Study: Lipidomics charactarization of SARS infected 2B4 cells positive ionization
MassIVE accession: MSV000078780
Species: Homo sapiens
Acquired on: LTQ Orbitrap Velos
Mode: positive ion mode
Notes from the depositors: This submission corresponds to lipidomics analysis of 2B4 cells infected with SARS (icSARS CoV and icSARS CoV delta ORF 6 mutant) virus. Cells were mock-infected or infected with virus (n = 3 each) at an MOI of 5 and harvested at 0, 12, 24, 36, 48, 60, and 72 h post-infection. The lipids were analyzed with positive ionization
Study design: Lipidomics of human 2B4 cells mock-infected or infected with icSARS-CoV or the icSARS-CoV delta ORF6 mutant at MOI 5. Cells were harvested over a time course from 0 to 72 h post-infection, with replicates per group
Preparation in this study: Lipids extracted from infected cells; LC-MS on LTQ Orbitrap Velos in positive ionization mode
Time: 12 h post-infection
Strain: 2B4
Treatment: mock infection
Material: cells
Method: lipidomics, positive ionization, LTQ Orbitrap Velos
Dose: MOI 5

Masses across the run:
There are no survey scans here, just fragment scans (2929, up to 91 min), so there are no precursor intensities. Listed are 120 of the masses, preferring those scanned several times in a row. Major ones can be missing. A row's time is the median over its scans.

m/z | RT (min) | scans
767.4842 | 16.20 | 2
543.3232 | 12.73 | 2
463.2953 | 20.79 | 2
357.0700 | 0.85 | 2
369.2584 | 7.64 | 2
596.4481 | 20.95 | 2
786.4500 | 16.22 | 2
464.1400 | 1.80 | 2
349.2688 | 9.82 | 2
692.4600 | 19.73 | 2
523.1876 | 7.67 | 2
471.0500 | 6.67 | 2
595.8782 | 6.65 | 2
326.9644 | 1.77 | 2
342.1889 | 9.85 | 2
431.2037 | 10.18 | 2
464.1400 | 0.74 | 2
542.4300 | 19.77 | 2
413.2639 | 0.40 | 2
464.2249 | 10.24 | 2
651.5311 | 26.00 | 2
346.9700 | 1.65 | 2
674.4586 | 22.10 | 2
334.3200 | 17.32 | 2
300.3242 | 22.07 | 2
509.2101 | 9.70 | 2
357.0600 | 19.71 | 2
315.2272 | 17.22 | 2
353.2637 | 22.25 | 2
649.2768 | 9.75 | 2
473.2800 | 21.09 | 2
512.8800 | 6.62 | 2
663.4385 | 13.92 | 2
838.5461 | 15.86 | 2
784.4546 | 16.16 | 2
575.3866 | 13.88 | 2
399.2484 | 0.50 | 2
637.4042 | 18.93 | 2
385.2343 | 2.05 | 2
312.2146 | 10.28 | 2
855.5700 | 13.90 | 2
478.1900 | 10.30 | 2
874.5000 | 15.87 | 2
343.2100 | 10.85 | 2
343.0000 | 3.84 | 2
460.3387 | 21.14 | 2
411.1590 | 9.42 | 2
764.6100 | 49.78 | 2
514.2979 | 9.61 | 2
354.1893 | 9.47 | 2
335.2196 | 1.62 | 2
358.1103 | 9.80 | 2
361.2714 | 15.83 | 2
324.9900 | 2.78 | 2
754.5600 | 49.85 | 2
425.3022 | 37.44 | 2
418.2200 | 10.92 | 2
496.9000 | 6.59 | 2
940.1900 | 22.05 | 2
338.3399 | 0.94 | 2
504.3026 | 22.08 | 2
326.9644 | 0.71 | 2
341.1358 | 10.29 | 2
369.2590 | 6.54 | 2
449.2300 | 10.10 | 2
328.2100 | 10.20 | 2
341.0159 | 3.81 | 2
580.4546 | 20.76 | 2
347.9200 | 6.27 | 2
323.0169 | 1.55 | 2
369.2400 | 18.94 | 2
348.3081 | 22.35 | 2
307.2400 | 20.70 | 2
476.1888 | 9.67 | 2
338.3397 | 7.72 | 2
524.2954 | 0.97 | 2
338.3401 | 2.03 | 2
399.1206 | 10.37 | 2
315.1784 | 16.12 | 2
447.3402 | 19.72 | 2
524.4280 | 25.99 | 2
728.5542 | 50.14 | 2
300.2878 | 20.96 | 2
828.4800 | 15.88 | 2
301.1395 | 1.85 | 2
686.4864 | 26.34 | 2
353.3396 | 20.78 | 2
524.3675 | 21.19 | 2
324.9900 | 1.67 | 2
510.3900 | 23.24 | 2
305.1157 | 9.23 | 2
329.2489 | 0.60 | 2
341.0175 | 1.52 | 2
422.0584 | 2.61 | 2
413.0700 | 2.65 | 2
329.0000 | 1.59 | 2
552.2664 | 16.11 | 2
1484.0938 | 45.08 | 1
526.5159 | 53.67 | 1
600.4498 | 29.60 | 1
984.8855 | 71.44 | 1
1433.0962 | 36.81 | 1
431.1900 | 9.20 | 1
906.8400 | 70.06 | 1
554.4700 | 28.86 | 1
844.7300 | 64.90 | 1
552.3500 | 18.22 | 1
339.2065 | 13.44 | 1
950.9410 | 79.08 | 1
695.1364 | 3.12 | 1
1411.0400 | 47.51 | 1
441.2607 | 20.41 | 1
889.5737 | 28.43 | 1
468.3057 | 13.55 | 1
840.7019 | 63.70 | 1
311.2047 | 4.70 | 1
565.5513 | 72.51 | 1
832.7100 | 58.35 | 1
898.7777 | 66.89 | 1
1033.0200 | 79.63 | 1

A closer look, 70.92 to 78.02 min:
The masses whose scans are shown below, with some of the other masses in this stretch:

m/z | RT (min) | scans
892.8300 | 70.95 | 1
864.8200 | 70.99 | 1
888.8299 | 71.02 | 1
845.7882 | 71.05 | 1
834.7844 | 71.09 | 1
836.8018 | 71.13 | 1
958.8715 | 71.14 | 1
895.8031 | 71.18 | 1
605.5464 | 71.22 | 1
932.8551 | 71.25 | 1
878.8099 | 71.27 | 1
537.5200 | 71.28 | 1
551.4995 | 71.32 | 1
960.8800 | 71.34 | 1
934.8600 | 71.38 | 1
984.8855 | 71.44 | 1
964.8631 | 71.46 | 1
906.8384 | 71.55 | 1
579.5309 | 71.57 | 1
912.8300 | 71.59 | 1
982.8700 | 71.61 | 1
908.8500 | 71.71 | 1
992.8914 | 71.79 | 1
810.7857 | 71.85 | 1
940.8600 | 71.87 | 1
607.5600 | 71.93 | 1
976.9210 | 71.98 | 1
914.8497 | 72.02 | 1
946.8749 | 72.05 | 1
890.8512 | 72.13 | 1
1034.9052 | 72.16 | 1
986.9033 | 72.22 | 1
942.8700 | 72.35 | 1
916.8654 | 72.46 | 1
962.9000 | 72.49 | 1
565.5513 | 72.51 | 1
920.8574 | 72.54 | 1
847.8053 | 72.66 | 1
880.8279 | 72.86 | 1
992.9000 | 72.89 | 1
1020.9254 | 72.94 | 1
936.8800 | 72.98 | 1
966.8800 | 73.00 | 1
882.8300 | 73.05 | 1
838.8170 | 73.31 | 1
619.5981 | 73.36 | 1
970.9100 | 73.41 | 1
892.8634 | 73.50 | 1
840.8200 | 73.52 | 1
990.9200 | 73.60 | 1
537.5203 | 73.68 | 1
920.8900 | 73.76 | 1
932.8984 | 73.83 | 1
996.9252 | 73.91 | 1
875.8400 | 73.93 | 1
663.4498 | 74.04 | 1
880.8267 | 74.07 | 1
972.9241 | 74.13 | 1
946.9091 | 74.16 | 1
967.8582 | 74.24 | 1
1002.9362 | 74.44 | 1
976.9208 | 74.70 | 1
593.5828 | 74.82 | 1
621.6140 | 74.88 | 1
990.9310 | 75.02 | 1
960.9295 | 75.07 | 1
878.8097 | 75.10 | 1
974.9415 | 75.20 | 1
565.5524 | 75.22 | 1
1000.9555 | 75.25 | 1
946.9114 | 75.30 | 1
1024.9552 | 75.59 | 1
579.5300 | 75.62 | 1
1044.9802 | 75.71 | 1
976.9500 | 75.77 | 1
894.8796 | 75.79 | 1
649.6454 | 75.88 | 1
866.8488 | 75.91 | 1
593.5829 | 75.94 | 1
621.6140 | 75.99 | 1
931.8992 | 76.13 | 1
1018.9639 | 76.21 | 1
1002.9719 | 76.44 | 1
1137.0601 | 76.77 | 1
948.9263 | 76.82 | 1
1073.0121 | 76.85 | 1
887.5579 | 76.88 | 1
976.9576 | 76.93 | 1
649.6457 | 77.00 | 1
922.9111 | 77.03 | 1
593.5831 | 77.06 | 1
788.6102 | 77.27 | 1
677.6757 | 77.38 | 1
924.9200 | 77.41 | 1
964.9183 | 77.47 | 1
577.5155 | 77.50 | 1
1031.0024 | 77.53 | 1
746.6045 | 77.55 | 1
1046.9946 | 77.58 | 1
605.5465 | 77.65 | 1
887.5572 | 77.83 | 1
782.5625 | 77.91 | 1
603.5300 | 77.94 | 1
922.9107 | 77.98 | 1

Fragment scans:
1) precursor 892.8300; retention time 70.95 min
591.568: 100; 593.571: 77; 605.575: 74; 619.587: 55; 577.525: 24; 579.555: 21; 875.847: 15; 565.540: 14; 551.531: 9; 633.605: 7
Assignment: Tentative composition C56H110NO6+. (p = 0.75). Likely class: Glycerolipids.
Assigned peaks: 591.568: C39H75O3+

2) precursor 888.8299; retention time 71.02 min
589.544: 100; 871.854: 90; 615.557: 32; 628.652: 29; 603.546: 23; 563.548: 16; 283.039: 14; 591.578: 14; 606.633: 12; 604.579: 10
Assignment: Tentative composition C57H110NO5+. (p = 0.57) Likely class: Glycerolipids.

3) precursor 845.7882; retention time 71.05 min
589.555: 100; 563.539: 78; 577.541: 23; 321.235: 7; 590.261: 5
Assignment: Tentative composition C55H105O5+. This ion alone may not settle the call. (p = 0.59).
Assigned peaks: 589.555: C39H73O3+; 563.539: C37H71O3+

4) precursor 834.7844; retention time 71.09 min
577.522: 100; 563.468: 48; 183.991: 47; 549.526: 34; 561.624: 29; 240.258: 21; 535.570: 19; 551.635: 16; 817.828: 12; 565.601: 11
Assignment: Tentative composition C53H104NO5+. This scan alone may not settle the call. (p = 0.79).
Assigned peaks: 577.522: C37H69O4+; 549.526: C36H69O3+

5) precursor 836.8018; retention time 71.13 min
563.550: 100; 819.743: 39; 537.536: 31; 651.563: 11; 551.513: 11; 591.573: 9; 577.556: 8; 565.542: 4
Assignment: Tentative composition C53H106NO5+.

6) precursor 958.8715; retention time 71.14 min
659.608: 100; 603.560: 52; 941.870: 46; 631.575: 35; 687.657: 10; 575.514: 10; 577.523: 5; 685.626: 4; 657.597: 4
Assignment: Tentative composition C61H116NO6+. (p = 0.90). Likely class: Glycerolipids.
Assigned peaks: 687.657: C46H87O3+; 685.626: C42H85O6+; 657.597: C40H81O6+; 603.560: C36H75O6+; 577.523: C37H69O4+

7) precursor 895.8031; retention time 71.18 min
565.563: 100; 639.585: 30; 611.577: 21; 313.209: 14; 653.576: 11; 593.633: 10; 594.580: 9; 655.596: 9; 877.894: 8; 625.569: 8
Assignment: Likely formula C59H106O5 ([M+H]+, ion C59H107O5+). (p = 0.84). Likely class: Glycerolipids. This scan alone may not settle the call.
Assigned peaks: 655.596: C44H79O3+; 639.585: C40H79O5+; 625.569: C39H77O5+; 611.577: C42H75O2+; 565.563: C41H73+

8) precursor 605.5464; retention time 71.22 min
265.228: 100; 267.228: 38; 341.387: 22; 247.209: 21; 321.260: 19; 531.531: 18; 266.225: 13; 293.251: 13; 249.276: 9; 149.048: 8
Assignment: Tentative composition C39H73O4+. This scan alone may not settle the call.

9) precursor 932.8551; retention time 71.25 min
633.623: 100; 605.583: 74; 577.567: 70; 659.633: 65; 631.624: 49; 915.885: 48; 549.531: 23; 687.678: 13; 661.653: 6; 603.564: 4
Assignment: Composition C59H114NO6+; not identified further. This scan alone may not settle the call.

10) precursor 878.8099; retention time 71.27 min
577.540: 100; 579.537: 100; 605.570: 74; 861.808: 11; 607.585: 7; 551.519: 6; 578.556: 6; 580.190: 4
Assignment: Tentative composition C55H108NO6+. (p = 0.83).
Assigned peaks: 579.537: C37H71O4+

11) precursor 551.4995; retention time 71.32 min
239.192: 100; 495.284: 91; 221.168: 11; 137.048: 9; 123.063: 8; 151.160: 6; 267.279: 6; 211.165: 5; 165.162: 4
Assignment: Tentative composition C35H67O4+. This scan alone may not settle the call.

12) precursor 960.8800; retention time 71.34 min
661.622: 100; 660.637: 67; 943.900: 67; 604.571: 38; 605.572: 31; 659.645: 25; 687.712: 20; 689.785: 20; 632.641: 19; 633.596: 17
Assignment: Tentative composition C61H116NO6+. What was isolated is the M+2 isotope of that ion. (p = 0.79)

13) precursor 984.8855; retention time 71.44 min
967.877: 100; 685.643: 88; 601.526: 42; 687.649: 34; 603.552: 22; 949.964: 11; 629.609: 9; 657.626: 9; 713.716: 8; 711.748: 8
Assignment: Tentative composition C63H118NO6+. (p = 0.78).
Assigned peaks: 713.716: C49H93O2+; 687.649: C42H87O6+; 685.643: C46H85O3+; 629.609: C39H81O5+; 603.552: C36H75O6+

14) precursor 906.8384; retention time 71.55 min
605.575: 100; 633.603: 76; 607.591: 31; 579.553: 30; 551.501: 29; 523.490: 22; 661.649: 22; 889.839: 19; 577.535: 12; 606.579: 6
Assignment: Tentative composition C57H112NO6+. (p = 0.74).
Assigned peaks: 661.649: C44H85O3+; 551.501: C35H67O4+

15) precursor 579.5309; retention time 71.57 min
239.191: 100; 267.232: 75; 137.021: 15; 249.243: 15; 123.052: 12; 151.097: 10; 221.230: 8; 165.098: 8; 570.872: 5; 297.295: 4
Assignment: Composition C37H71O4+; not identified further. This scan alone may not settle the call.

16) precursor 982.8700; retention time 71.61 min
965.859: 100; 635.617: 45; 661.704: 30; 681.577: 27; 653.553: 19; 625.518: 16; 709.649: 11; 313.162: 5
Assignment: Tentative composition C63H116NO6+. (p = 0.87).
Assigned peaks: 965.859: C63H113O6+; 709.649: C48H85O3+; 681.577: C45H77O4+; 653.553: C43H73O4+; 625.518: C41H69O4+; 313.162: C16H25O6+

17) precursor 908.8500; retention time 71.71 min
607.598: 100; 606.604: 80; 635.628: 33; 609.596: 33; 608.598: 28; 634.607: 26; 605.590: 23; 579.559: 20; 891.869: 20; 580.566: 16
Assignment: Tentative composition C57H112NO6+. What was isolated is the M+2 isotope of that ion. (p = 0.63)

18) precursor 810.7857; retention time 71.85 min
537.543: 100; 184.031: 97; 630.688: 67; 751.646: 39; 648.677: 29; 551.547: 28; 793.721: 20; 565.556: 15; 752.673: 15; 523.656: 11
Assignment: Tentative composition C51H104NO5+. This scan alone may not settle the call. (p = 0.74).
Assigned peaks: 630.688: C44H88N+; 565.556: C37H73O3+

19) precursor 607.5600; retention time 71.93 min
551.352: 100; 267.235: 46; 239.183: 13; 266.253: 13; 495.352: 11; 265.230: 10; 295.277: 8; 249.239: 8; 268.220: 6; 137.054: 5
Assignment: Tentative composition C39H75O4+. This scan alone may not settle the call.

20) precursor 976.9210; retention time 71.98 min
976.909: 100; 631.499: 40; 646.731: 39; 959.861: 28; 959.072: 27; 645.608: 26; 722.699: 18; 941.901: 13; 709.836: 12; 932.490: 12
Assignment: Tentative composition C62H122NO6+.

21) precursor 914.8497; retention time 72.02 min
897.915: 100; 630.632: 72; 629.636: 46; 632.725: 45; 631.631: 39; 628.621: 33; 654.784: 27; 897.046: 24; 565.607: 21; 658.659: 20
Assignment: Tentative composition C59H112NO5+.

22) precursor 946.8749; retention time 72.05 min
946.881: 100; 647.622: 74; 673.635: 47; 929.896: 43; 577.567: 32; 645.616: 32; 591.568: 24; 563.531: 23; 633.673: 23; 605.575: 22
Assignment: Tentative composition C60H116NO6+. (p = 0.74).
Assigned peaks: 946.881: C60H116NO6+ (precursor); 673.635: C41H85O6+; 645.616: C43H81O3+; 591.568: C39H75O3+

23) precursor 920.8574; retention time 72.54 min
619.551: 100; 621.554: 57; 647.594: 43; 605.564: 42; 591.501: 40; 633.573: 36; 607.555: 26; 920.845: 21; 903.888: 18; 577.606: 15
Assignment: Composition C58H114NO6+; not identified further. (p = 0.96). Likely class: Glycerolipids.
Assigned peaks: 647.594: C42H79O4+; 633.573: C41H77O4+

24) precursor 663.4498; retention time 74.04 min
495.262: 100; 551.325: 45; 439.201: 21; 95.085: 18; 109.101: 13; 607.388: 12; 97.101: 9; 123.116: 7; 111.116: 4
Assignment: C42H63O4P, seen as [M+H]+. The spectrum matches Tris(2,4-di-tert-butylphenyl)phosphate, c1(C(C)(C)C)ccc(OP(=O)(Oc2ccc(C(C)(C)C)cc2C(C)(C)C)Oc2ccc(C(C)(C)C)cc2C(C)(C)C)c(C(C)(C)C)c1 (MSI level 2). Isomers are not excluded.
Assigned peaks: 607.388: C38H56O4P+; 551.325: C34H48O4P+; 495.262: C30H40O4P+; 439.201: C26H32O4P+

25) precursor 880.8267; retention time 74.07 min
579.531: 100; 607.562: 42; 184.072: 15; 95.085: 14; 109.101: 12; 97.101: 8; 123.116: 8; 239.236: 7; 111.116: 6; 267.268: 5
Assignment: Level 3: TG 52:0 | C55H106O6 | [M+NH4]+.
Assigned peaks: 607.562: C39H75O4+; 579.531: C37H71O4+; 267.268: C18H35O+; 239.236: C16H31O+; 123.116: C9H15+; 111.116: C8H15+; 109.101: C8H13+; 97.101: C7H13+; 95.085: C7H11+

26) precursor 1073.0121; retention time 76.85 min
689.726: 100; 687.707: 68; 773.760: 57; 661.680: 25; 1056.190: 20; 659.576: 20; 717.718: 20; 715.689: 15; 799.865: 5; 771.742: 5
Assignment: Tentative composition C69H134NO6+. This scan alone may not settle the call. (p = 0.75).
Assigned peaks: 799.865: C56H111O+; 771.742: C48H99O6+; 715.689: C48H91O3+; 687.707: C47H91O2+; 661.680: C45H89O2+

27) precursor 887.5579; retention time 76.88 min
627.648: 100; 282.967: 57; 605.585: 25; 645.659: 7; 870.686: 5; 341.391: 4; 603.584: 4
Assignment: A weak lead: PI 38:4, C47H83O13P, [M+H]+. This scan alone may not settle the call. (p = 0.67).
Assigned peaks: 605.585: C40H77O3+

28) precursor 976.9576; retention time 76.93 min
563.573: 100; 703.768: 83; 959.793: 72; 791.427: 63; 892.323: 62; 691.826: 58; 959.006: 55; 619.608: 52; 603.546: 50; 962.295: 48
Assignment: Tentative composition C63H126NO5+.

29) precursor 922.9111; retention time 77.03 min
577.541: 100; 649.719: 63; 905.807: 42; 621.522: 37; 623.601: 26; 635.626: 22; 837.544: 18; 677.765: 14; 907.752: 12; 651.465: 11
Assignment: Tentative composition C59H120NO5+. This scan alone may not settle the call.

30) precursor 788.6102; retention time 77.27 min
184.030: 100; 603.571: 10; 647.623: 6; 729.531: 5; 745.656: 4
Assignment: A weak lead: PC 36:1, C44H86NO8P, [M+H]+. This scan alone may not settle the call. (p = 0.64).
Assigned peaks: 729.531: C41H78O8P+; 603.571: C40H75O3+

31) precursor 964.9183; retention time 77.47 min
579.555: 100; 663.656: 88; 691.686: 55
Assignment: Composition C61H122NO6+; not identified further. (p = 0.96). Likely class: Glycerolipids. This scan alone may not settle the call.
Assigned peaks: 691.686: C46H91O3+; 663.656: C44H87O3+

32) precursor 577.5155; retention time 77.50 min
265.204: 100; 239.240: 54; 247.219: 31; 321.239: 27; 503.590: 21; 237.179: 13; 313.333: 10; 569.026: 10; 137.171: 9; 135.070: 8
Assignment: Composition C37H69O4+; not identified further. This scan alone may not settle the call.

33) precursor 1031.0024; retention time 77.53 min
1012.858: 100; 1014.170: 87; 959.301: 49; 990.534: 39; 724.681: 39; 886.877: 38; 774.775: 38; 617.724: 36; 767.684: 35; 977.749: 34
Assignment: Tentative composition C67H132NO5+. This scan alone may not settle the call.

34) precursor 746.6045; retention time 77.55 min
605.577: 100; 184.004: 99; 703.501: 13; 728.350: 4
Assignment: Formula candidates: C42H85NO7P+ 0.32; C49H80NO4+ 0.11.

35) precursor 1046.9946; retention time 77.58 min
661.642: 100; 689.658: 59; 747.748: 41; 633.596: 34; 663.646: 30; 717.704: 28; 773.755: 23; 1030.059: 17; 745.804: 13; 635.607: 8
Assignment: Tentative composition C67H132NO6+. This scan alone may not settle the call. (p = 0.73).
Assigned peaks: 747.748: C50H99O3+; 717.704: C48H93O3+; 661.642: C44H85O3+

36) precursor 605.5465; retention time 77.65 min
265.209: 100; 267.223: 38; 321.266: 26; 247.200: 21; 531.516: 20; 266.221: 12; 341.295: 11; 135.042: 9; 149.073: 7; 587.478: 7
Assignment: Tentative composition C39H73O4+. This scan alone may not settle the call.

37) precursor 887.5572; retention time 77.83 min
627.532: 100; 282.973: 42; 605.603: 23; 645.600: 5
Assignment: Likely formula C45H85O13P ([M+Na]+, ion C45H85NaO13P+). (p = 0.92) Likely class: Glycerophospholipids. This scan alone may not settle the call.

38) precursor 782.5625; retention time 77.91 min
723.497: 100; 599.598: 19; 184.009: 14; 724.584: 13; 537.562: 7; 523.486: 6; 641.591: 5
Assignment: Likely the lipid PC O-34:2;O (C42H82NO8P, [M+Na]+). (p = 0.74).
Assigned peaks: 723.497: C39H73NaO8P+; 599.598: C38H79O4+; 537.562: C36H73O2+; 523.486: C35H64NaO+

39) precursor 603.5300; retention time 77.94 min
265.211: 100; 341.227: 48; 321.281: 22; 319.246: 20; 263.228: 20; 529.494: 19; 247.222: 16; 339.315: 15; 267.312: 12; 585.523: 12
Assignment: Tentative composition C39H71O4+. This scan alone may not settle the call.

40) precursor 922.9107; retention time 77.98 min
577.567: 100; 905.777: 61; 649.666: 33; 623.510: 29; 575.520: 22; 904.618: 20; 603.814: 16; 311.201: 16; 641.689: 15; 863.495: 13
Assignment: Tentative composition C59H120NO5+. This scan alone may not settle the call.

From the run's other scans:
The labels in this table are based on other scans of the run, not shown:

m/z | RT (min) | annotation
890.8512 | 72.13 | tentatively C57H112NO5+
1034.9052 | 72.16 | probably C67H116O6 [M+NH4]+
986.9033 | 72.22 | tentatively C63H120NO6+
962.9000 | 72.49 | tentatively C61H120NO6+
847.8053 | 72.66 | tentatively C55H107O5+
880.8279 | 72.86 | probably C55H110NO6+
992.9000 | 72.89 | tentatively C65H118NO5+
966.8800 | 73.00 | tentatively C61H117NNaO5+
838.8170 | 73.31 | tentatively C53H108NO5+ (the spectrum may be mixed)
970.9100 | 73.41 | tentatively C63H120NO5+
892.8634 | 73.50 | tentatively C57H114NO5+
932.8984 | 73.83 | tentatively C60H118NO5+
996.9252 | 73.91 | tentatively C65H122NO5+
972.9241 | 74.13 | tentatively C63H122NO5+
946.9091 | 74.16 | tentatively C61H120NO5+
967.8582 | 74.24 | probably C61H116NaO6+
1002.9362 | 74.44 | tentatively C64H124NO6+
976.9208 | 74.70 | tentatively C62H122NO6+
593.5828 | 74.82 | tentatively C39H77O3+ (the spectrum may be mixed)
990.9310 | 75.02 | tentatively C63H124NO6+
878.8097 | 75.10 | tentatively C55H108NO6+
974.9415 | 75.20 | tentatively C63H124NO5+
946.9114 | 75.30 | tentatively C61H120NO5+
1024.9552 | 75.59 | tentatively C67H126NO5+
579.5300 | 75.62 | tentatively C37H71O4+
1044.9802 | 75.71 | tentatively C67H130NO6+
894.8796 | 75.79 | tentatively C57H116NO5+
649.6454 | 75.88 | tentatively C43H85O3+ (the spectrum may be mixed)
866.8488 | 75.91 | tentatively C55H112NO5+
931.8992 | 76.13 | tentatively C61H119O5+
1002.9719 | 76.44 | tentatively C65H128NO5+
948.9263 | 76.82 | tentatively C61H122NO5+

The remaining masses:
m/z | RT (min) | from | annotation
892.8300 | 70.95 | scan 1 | tentatively C56H110NO6+
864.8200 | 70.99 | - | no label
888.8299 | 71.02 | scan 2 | tentatively C57H110NO5+
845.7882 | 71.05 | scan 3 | tentatively C55H105O5+
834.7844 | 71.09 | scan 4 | tentatively C53H104NO5+
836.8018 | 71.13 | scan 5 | tentatively C53H106NO5+
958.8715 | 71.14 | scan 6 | tentatively C61H116NO6+
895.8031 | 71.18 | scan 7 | probably C59H106O5 [M+H]+
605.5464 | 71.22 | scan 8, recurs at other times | tentatively C39H73O4+ (perhaps background, or a peak's tail)
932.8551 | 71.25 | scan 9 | probably C59H114NO6+
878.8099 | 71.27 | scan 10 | tentatively C55H108NO6+
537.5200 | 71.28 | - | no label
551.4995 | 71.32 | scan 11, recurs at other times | tentatively C35H67O4+ (perhaps background, or a peak's tail)
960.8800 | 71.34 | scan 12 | perhaps an isotope peak of C61H116NO6+
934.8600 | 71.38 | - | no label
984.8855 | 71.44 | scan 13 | tentatively C63H118NO6+
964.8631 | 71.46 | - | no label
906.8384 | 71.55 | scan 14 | tentatively C57H112NO6+
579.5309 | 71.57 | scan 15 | probably C37H71O4+
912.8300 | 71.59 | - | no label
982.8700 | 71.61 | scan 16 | tentatively C63H116NO6+
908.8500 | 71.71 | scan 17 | perhaps an isotope peak of C57H112NO6+
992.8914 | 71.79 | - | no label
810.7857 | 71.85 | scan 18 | tentatively C51H104NO5+
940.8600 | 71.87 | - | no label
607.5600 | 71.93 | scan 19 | tentatively C39H75O4+
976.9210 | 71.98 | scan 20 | tentatively C62H122NO6+
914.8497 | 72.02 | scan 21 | tentatively C59H112NO5+
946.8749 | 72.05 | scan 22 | tentatively C60H116NO6+
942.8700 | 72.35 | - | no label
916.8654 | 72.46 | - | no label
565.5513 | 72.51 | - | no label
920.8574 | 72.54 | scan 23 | C58H114NO6+
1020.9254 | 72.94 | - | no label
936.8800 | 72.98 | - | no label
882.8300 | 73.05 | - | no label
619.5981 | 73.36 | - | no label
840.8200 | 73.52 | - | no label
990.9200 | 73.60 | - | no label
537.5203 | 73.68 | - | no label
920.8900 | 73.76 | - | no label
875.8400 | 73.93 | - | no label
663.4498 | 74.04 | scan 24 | putatively Tris(2,4-di-tert-butylphenyl)phosphate, C42H63O4P [M+H]+, usually a lab contaminant
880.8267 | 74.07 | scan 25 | TG 52:0, C55H106O6 [M+NH4]+
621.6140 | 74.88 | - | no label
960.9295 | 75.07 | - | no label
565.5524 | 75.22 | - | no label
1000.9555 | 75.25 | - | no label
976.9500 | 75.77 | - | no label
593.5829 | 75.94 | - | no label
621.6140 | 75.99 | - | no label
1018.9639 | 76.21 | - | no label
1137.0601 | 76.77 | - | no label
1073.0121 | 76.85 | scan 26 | tentatively C69H134NO6+
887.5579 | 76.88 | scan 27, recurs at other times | tentatively PI 38:4, C47H83O13P [M+H]+ (perhaps background, or a peak's tail)
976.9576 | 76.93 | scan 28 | tentatively C63H126NO5+
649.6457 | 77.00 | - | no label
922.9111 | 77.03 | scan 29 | tentatively C59H120NO5+
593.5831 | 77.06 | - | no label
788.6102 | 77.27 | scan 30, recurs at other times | tentatively PC 36:1, C44H86NO8P [M+H]+ (perhaps background, or a peak's tail)
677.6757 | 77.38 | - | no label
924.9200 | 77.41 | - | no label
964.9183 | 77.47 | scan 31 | probably C61H122NO6+
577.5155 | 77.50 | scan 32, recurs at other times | probably C37H69O4+ (perhaps background, or a peak's tail)
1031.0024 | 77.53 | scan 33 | tentatively C67H132NO5+
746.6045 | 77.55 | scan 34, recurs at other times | no label (perhaps background, or a peak's tail)
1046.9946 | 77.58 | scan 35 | tentatively C67H132NO6+
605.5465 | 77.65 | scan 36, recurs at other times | tentatively C39H73O4+ (perhaps background, or a peak's tail)
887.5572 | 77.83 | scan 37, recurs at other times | probably C45H85O13P [M+Na]+ (perhaps background, or a peak's tail)
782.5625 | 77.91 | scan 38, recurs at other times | likely PC O-34:2;O, C42H82NO8P [M+Na]+ (perhaps background, or a peak's tail)
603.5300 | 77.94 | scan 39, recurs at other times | tentatively C39H71O4+ (perhaps background, or a peak's tail)
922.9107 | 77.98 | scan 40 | tentatively C59H120NO5+